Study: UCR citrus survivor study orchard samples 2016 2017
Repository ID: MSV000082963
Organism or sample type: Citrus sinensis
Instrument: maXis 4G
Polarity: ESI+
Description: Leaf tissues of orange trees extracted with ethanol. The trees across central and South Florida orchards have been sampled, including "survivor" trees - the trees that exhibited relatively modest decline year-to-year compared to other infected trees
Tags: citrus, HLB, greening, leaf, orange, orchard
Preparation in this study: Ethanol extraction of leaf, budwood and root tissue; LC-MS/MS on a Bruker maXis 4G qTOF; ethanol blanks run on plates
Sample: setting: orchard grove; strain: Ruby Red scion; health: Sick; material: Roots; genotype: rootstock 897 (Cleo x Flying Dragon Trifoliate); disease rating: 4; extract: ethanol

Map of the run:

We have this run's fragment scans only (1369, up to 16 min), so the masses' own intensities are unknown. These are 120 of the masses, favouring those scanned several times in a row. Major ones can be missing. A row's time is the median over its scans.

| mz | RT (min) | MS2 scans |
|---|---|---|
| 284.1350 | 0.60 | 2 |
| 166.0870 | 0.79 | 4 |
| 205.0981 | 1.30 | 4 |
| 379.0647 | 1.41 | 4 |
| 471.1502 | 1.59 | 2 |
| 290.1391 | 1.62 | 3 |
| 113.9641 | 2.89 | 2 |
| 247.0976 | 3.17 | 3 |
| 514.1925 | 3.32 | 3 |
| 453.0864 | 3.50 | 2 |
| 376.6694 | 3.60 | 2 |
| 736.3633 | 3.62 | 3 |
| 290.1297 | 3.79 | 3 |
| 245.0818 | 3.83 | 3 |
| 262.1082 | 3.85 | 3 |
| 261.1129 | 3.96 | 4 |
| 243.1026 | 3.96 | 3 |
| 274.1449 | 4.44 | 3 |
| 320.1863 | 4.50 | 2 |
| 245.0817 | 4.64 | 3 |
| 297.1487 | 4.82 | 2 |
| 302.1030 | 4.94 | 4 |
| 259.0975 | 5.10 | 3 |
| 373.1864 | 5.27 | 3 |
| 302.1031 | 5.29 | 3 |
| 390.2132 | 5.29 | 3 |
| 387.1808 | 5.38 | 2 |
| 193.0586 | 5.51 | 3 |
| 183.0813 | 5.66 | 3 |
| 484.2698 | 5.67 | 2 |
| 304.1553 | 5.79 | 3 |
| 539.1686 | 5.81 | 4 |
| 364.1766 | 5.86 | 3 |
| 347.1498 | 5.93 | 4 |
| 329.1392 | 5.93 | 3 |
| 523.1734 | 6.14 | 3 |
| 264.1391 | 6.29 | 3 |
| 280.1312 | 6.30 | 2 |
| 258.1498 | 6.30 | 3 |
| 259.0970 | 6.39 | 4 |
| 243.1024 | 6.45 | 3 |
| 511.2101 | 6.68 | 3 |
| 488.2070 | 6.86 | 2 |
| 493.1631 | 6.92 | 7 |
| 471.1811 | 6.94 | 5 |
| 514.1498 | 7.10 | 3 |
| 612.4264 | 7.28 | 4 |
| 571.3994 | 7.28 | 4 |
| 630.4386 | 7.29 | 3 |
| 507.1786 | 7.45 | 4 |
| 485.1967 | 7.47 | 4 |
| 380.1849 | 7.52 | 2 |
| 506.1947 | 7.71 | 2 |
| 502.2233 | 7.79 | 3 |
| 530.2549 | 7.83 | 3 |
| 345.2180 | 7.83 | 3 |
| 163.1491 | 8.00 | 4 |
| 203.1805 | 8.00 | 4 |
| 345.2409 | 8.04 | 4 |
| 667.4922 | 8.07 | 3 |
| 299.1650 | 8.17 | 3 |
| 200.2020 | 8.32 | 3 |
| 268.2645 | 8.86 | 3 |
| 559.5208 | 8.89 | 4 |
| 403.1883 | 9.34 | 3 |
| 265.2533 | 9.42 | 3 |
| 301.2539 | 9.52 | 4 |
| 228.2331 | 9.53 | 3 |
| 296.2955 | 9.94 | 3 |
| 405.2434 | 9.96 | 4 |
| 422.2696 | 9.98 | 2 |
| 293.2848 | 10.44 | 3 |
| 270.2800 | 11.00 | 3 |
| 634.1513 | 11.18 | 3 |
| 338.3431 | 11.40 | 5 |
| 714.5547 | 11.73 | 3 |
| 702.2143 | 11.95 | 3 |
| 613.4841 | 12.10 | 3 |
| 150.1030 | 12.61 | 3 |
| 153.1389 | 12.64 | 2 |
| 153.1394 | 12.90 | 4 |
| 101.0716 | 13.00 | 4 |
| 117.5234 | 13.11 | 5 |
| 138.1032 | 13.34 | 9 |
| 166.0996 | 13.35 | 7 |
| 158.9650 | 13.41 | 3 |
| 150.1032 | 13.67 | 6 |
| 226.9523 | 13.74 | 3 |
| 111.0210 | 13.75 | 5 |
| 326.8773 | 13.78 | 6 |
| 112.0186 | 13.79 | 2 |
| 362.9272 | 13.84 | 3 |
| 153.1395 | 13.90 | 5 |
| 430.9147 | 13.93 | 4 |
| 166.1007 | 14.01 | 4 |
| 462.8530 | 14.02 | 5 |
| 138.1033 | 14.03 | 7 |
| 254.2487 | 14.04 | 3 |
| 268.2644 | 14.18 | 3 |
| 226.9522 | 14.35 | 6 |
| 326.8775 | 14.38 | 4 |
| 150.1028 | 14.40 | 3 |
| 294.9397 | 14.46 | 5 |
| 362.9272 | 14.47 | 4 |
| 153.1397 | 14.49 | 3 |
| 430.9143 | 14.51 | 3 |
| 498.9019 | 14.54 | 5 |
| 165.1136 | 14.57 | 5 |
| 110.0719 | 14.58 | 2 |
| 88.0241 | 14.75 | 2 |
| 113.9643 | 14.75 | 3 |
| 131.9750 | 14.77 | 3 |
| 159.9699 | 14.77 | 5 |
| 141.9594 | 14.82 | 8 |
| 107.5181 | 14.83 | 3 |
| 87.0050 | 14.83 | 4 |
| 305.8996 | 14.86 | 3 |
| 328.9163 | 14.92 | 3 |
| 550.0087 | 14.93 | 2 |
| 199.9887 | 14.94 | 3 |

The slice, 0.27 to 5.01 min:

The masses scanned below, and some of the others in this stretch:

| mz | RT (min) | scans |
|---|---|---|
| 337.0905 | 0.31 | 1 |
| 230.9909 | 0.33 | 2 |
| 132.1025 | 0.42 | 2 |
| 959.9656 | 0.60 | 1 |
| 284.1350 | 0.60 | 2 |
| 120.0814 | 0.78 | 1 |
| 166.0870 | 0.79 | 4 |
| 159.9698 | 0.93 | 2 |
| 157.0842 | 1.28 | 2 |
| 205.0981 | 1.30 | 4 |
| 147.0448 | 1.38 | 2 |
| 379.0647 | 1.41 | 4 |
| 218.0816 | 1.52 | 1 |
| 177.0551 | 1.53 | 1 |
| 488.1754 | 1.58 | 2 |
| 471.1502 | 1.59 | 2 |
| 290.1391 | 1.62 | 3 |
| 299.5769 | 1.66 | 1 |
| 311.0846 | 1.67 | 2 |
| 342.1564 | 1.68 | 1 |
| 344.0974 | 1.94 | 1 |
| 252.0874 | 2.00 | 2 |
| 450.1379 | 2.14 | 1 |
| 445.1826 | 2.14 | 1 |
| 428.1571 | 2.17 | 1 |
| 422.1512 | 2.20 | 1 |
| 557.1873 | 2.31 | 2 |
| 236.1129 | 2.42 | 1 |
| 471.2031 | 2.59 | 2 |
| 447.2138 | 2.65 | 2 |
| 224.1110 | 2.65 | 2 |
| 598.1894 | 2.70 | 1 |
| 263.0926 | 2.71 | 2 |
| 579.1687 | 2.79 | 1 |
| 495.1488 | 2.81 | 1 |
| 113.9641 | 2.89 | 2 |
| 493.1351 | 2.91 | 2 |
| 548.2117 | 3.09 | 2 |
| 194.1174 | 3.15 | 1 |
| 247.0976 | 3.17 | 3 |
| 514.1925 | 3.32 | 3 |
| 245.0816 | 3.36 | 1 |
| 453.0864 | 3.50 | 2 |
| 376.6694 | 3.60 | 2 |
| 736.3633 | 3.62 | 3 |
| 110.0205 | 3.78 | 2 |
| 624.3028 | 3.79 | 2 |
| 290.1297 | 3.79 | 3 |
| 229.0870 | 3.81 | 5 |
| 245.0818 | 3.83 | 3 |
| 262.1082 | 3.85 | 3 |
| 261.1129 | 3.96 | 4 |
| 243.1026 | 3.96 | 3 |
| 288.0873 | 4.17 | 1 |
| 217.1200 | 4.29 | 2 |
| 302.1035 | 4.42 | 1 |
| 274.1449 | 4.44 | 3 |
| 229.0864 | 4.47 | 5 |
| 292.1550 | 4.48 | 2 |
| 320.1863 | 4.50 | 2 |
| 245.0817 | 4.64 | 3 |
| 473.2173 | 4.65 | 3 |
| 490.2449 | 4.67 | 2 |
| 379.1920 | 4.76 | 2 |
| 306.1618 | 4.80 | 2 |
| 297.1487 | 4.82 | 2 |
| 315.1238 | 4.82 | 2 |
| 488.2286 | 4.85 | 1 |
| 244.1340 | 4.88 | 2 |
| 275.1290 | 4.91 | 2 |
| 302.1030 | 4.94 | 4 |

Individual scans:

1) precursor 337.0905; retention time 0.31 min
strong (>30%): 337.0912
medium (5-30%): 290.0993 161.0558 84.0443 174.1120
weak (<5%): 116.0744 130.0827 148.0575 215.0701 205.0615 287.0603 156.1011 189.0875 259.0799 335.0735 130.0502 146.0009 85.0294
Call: Ion formula probably C14H18NaO8+. Another ion of the same compound would help confirm this.

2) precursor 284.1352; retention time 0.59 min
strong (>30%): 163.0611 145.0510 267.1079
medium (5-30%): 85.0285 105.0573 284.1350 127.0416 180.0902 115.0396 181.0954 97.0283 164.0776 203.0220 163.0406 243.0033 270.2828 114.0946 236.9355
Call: Ion formula probably C11H18N5O4+. Confidence 0.58.
Peak assignments: m/z 284.1350 precursor | m/z 267.1079 C11H15N4O4+ (NH3 lost) | m/z 181.0954 C4H13N4O4+ | m/z 163.0611 C7H7N4O+ | m/z 115.0396 C5H7O3+ | m/z 97.0283 C5H5O2+ | m/z 85.0285 C4H5O2+

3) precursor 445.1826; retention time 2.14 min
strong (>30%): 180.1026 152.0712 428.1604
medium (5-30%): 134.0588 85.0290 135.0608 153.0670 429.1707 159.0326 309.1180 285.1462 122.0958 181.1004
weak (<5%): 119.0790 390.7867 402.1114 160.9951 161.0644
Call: Neutral losses: NH3 to 428.1604. Small ions: 85.0290 C4H5O2+.

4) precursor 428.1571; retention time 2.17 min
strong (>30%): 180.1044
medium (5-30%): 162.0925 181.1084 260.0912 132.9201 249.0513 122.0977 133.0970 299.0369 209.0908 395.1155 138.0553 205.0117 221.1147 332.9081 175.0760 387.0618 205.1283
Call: Ion formula probably C19H26NO10+. A better scan would help confirm this. Much of the strong signal is not assigned to this ion.

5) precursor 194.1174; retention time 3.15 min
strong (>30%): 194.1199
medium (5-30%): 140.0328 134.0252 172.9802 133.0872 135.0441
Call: Ion formula probably C11H16NO2+.

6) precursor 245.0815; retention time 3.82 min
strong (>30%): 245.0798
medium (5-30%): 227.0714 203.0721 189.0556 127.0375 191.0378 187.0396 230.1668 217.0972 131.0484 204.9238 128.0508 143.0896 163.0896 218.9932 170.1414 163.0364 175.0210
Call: Ion formula probably C14H13O4+.

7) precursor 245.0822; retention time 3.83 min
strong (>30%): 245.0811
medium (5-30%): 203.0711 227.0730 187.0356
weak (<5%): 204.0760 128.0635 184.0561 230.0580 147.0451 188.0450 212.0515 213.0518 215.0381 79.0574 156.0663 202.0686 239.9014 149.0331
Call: Ion formula C14H13O4+; adduct and structure open. A better scan would help confirm this. Confidence 0.97.
Possible structures for C14H12O4 [M+H]+ (probability): Suberenone, COc1cc2oc(=O)ccc2cc1C=CC(C)=O 16% | 7-methoxy-8-[(E)-3-oxobut-1-enyl]chromen-2-one, COc1ccc2ccc(=O)oc2c1C=CC(C)=O 8% | not listed 76%
Peak assignments: m/z 245.0811 precursor | m/z 227.0730 C14H11O3+ (H2O lost) | m/z 203.0711 C12H11O3+ (C2H2O lost) | m/z 147.0451 C9H7O2+ (C5H6O2 lost)

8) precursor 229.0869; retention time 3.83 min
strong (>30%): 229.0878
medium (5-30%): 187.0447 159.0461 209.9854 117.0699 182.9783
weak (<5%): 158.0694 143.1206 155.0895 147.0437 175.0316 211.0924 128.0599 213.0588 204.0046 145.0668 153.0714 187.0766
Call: Ion formula C14H13O3+; adduct and structure open. A better scan would help confirm this.

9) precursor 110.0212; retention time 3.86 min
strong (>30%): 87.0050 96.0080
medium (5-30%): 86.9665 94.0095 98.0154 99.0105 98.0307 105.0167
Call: Reads as inorganic or metal-containing ion. Confidence 0.92.

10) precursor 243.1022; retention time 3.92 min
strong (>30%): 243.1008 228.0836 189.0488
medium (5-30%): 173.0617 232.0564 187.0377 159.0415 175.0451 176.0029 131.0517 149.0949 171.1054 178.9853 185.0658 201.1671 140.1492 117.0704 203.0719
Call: Ion formula C15H15O3+; adduct and structure open. A better scan would help confirm this. Much of the strong signal is not assigned to this ion.

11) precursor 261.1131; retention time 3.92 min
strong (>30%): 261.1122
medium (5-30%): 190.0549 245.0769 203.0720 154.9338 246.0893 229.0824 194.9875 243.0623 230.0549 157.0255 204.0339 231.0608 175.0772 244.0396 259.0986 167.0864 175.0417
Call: Ion formula C15H17O4+; adduct and structure open. A better scan would help confirm this.

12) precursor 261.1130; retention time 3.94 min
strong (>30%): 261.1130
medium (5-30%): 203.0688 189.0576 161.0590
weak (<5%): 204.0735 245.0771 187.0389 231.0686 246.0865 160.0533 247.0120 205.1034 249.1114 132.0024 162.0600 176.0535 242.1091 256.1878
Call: Ion formula C15H17O4+; adduct and structure open. A better scan would help confirm this.

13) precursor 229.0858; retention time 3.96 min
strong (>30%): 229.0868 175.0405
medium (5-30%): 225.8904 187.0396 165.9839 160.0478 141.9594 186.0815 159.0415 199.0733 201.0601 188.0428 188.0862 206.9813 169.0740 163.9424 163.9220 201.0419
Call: Ion formula probably C14H13O3+.

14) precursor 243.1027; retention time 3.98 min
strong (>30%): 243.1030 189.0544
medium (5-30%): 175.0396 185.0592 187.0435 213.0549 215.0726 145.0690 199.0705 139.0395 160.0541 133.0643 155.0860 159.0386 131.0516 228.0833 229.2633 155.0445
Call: Likely formula C15H14O3 ([M+H]+, ion C15H15O3+). Confidence 0.72.
Possible structures (probability): Micromarin F, COc1ccc2ccc(=O)oc2c1CC=C(C)CO as [M+H-H2O]+ 9% | Auraptenol, C=C(C)C(O)Cc1c(OC)ccc2ccc(=O)oc12 as [M+H-H2O]+ 4% | 7-methoxy-8-[(1Z,3E)-penta-1,3-dienyl]chromen-2-one, CC=CC=Cc1c(OC)ccc2ccc(=O)oc12 as [M+H]+ 3% | not listed 84%
Peak assignments: m/z 243.1030 precursor | m/z 215.0726 C13H11O3+ (C2H4 lost) | m/z 213.0549 C13H9O3+ (C2H6 lost) | m/z 189.0544 C11H9O3+ (C4H6 lost) | m/z 185.0592 C12H9O2+ (C3H6O lost) | m/z 175.0396 C10H7O3+ (C5H8 lost) | m/z 155.0860 C12H11+ (C3H4O3 lost) | m/z 139.0395 C7H7O3+ | m/z 133.0643 C9H9O+

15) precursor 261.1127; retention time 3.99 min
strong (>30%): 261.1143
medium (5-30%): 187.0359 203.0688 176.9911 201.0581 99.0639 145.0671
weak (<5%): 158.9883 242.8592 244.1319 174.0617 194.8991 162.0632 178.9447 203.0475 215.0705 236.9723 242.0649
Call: Ion formula C15H17O4+; adduct and structure open. A better scan would help confirm this.

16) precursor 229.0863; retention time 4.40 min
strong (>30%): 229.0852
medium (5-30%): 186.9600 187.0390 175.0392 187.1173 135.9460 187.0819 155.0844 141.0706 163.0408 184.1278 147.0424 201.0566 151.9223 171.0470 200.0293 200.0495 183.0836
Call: Ion formula probably C14H13O3+.

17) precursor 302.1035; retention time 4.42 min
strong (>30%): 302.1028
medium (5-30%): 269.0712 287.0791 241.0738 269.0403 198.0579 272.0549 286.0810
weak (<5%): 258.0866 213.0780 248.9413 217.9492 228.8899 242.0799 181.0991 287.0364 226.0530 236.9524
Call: Ion formula probably C16H16NO5+. Confidence 0.60.
Peak assignments: m/z 302.1028 precursor | m/z 272.0549 C14H10NO5+ (C2H6 lost) | m/z 213.0780 C10H13O5+ (C6H3N lost)

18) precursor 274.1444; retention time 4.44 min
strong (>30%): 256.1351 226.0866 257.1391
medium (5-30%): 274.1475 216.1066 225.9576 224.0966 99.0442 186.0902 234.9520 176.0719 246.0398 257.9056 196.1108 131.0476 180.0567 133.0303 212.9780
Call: Likely formula C16H19NO3 ([M+H]+, ion C16H20NO3+). Confidence 0.82.
Peak assignments: m/z 274.1475 precursor | m/z 256.1351 C16H18NO2+ (H2O lost) | m/z 226.0866 C14H12NO2+ | m/z 176.0719 C10H10NO2+ (C6H10O lost) | m/z 133.0303 C8H5O2+ | m/z 99.0442 C5H7O2+

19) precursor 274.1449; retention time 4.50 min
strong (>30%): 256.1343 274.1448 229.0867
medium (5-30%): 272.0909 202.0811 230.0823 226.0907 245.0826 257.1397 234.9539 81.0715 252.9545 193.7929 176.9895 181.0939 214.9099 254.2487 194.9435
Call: Likely formula C16H19NO3 ([M+H]+, ion C16H20NO3+). A better scan would help confirm this. Confidence 0.76.
Peak assignments: m/z 274.1448 precursor | m/z 256.1343 C16H18NO2+ (H2O lost) | m/z 230.0823 C13H12NO3+ (C3H8 lost) | m/z 229.0867 C14H13O3+ (C2H7N lost) | m/z 81.0715 C6H9+

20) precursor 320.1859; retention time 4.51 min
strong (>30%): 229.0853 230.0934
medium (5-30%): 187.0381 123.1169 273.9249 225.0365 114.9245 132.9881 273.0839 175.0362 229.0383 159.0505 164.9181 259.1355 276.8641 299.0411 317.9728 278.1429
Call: Ion formula probably C18H26NO4+. A better scan would help confirm this. Much of the strong signal is not assigned to this ion.

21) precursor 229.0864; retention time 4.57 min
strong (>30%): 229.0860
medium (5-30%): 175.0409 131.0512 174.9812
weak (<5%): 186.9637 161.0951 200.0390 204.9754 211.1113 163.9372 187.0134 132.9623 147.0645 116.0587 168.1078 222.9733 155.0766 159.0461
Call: Likely formula C14H12O3 ([M+H]+, ion C14H13O3+).

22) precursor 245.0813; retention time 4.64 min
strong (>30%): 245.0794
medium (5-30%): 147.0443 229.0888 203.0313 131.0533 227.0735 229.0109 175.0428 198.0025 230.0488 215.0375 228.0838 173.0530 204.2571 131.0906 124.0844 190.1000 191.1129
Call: Ion formula probably C14H13O4+.

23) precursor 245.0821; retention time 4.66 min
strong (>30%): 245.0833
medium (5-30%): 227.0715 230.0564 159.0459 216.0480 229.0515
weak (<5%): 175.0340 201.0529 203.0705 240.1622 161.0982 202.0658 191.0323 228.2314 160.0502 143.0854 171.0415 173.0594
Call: Likely formula C14H12O4 ([M+H]+, ion C14H13O4+).

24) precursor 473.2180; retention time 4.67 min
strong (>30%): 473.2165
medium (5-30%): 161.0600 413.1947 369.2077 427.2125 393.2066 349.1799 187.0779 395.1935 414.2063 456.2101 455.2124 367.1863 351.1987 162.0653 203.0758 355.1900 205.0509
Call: Ion formula probably C26H33O8+. Confidence 0.73.
Possible structures for C26H32O8 [M+H]+ (probability): CC1(C)OC2CC(=O)OCC23C1CC(O)C1(C)C3CCC2(C)C(c3ccoc3)OC(=O)C3OC321 10% | berkeleyacetal A, COC(=O)C12C(=O)C(C)OC3OC(=O)C(C)(CC4C(C)=C5CC(=O)OC(C)(C)C5=CCC41C)C32 7% | not listed 83%
Peak assignments: m/z 473.2165 precursor | m/z 427.2125 C25H31O6+ (CH2O2 lost) | m/z 413.1947 C24H29O6+ (C2H4O2 lost) | m/z 393.2066 C25H29O4+ (CH4O4 lost) | m/z 369.2077 C23H29O4+ | m/z 355.1900 C22H27O4+ | m/z 351.1987 C23H27O3+ | m/z 349.1799 C23H25O3+ | m/z 205.0509 C11H9O4+ | m/z 161.0600 C10H9O2+

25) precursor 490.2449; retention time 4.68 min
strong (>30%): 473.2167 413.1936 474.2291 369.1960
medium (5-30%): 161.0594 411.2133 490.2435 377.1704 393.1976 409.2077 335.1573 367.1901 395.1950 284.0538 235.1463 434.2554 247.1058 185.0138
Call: Ion formula probably C26H36NO8+. A better scan would help confirm this. Confidence 0.80.
Peak assignments: m/z 490.2435 precursor | m/z 473.2167 C26H33O8+ (NH3 lost) | m/z 434.2554 C24H36NO6+ (C2O2 lost) | m/z 367.1901 C23H27O4+ | m/z 161.0594 C10H9O2+

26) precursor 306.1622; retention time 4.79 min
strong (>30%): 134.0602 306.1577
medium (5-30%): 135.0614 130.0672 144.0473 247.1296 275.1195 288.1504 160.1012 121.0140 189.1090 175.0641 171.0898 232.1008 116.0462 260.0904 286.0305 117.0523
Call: Likely formula C19H19N3O ([M+H]+, ion C19H20N3O+). A better scan would help confirm this. Confidence 0.72.
Possible structures for C19H19N3O [M+H]+ (probability): Goshuyuamide I, CNc1ccccc1C(=O)N1CCc2c([nH]c3ccccc23)C1 15% | CN1c2ccccc2C(=O)N2CCC3c4ccccc4NC3C21 4% | not listed 81%
Peak assignments: m/z 306.1577 precursor | m/z 288.1504 C19H18N3+ (H2O lost) | m/z 275.1195 C18H15N2O+ (CH5N lost) | m/z 134.0602 C8H8NO+

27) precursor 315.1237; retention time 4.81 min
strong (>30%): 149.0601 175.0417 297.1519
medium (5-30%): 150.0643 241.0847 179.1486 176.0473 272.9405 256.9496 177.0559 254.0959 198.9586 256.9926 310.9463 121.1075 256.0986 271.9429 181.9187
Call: Ion formula probably C18H19O5+. A better scan would help confirm this.

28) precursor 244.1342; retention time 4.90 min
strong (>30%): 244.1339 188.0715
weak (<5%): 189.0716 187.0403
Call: Ion formula probably C15H18NO2+. Confidence 0.71.
Possible structures for C15H17NO2 [M+H]+ (probability): 4-hydroxy-1-methyl-3-(3-methylbut-3-enyl)quinolin-2-one, C=C(C)CCc1c(O)c2ccccc2n(C)c1=O 14% | not listed 86%
Peak assignments: m/z 244.1339 precursor | m/z 188.0715 C11H10NO2+ (C4H8 lost)

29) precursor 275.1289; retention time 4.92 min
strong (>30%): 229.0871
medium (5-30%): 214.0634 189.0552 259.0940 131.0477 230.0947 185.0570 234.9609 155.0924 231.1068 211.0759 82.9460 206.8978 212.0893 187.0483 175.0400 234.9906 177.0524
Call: Likely formula C16H18O4 ([M+H]+, ion C16H19O4+). Confidence 0.71.
Peak assignments: m/z 229.0871 C14H13O3+ (C2H6O lost) | m/z 211.0759 C14H11O2+ | m/z 189.0552 C11H9O3+ (C5H10O lost) | m/z 175.0400 C10H7O3+

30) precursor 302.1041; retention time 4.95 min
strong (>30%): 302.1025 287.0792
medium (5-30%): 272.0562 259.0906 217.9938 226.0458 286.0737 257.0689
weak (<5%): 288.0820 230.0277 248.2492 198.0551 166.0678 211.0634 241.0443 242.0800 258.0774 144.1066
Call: Ion formula probably C16H16NO5+. Confidence 0.69.
Possible structures (probability): biochanin A, COc1ccc(-c2coc3cc(O)cc(O)c3c2=O)cc1 as [M+NH4]+ 7% | 1,5-dihydroxy-2,3-dimethoxy-10-methyl-9-acridone, COc1cc2c(c(O)c1OC)c(=O)c1cccc(O)c1n2C as [M+H]+ 4% | not listed 89%
Peak assignments: m/z 302.1025 precursor | m/z 286.0737 C15H12NO5+ (CH4 lost) | m/z 272.0562 C14H10NO5+ (C2H6 lost) | m/z 258.0774 C14H12NO4+ (C2H4O lost) | m/z 242.0800 C14H12NO3+ (C2H4O2 lost) | m/z 198.0551 C12H8NO2+

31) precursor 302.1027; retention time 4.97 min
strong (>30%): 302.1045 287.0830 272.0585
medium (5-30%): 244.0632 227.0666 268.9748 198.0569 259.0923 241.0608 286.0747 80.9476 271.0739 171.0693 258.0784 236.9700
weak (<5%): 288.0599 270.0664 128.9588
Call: Likely formula C16H15NO5 ([M+H]+, ion C16H16NO5+).

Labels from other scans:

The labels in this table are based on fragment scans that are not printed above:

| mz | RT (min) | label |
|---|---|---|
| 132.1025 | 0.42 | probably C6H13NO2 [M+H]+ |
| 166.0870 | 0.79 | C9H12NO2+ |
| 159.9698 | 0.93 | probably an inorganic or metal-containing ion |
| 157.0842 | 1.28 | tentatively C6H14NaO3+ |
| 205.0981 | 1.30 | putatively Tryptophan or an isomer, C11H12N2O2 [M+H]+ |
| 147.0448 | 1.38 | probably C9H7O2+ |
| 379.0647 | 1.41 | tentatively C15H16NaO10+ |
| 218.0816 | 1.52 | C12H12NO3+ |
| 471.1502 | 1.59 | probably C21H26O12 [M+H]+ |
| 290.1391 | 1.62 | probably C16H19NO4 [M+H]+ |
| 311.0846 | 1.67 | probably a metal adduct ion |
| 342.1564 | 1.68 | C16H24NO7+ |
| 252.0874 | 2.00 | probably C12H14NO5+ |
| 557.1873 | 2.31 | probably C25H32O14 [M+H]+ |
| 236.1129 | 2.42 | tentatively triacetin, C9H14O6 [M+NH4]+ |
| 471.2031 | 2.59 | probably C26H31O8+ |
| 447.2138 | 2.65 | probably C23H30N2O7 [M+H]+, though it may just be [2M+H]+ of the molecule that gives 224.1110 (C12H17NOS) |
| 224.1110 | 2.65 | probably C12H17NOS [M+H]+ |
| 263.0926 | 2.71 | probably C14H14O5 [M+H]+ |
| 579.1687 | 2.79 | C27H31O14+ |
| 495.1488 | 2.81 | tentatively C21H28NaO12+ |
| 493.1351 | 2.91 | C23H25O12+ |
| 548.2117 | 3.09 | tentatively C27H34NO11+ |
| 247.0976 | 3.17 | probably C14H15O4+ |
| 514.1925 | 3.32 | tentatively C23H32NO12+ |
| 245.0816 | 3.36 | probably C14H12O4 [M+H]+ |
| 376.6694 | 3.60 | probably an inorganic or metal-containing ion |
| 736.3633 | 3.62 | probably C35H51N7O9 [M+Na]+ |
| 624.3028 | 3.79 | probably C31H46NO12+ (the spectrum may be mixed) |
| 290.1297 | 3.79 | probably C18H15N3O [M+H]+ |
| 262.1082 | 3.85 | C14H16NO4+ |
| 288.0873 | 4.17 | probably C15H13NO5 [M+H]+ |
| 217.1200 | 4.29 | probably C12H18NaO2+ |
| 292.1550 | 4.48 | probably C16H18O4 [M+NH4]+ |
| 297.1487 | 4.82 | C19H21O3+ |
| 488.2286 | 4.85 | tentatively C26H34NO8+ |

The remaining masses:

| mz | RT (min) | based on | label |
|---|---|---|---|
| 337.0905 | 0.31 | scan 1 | tentatively C14H18NaO8+ |
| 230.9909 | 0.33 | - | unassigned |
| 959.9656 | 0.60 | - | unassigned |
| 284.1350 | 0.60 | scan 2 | tentatively C11H18N5O4+ |
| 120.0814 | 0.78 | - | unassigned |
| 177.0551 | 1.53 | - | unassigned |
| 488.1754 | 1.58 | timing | probably [M+NH4]+ of the molecule that gives 471.1502 (C21H26O12) |
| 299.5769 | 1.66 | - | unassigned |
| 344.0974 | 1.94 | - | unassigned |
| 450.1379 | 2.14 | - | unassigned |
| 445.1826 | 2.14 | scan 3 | unassigned |
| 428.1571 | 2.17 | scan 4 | tentatively C19H26NO10+ (the spectrum may be mixed) |
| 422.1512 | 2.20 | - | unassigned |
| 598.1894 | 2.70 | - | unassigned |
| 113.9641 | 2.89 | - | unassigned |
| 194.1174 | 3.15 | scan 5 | tentatively C11H16NO2+ |
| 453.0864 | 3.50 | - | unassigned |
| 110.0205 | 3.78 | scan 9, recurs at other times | probably an inorganic or metal-containing ion (perhaps background, or a peak's tail) |
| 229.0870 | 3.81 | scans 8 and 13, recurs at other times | probably C14H13O3+ (perhaps background, or a peak's tail) |
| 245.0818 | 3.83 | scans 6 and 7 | tentatively C14H13O4+ |
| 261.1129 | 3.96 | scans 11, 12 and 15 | probably C15H17O4+ |
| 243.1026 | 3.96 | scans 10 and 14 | probably C15H14O3 [M+H]+ |
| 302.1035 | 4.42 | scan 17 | tentatively C16H16NO5+ |
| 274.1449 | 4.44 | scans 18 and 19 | probably C16H19NO3 [M+H]+ |
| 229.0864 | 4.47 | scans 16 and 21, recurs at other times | probably C14H12O3 [M+H]+ (perhaps background, or a peak's tail) |
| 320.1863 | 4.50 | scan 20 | tentatively C18H26NO4+ (the spectrum may be mixed) |
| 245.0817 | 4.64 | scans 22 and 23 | probably C14H12O4 [M+H]+ |
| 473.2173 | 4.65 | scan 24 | tentatively C26H33O8+ |
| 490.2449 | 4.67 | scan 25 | tentatively C26H36NO8+ |
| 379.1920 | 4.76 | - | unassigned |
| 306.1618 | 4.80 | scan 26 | probably C19H19N3O [M+H]+ |
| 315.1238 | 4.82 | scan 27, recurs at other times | tentatively C18H19O5+ (perhaps background, or a peak's tail) |
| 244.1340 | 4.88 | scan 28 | tentatively C15H18NO2+ |
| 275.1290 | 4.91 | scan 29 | probably C16H18O4 [M+H]+ |
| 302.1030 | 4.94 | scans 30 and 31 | probably C16H15NO5 [M+H]+ |

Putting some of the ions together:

- At 1.59 min, 2 masses probably come from one molecule, C21H26O12: 471.1502 [M+H]+ and 488.1754 [M+NH4]+.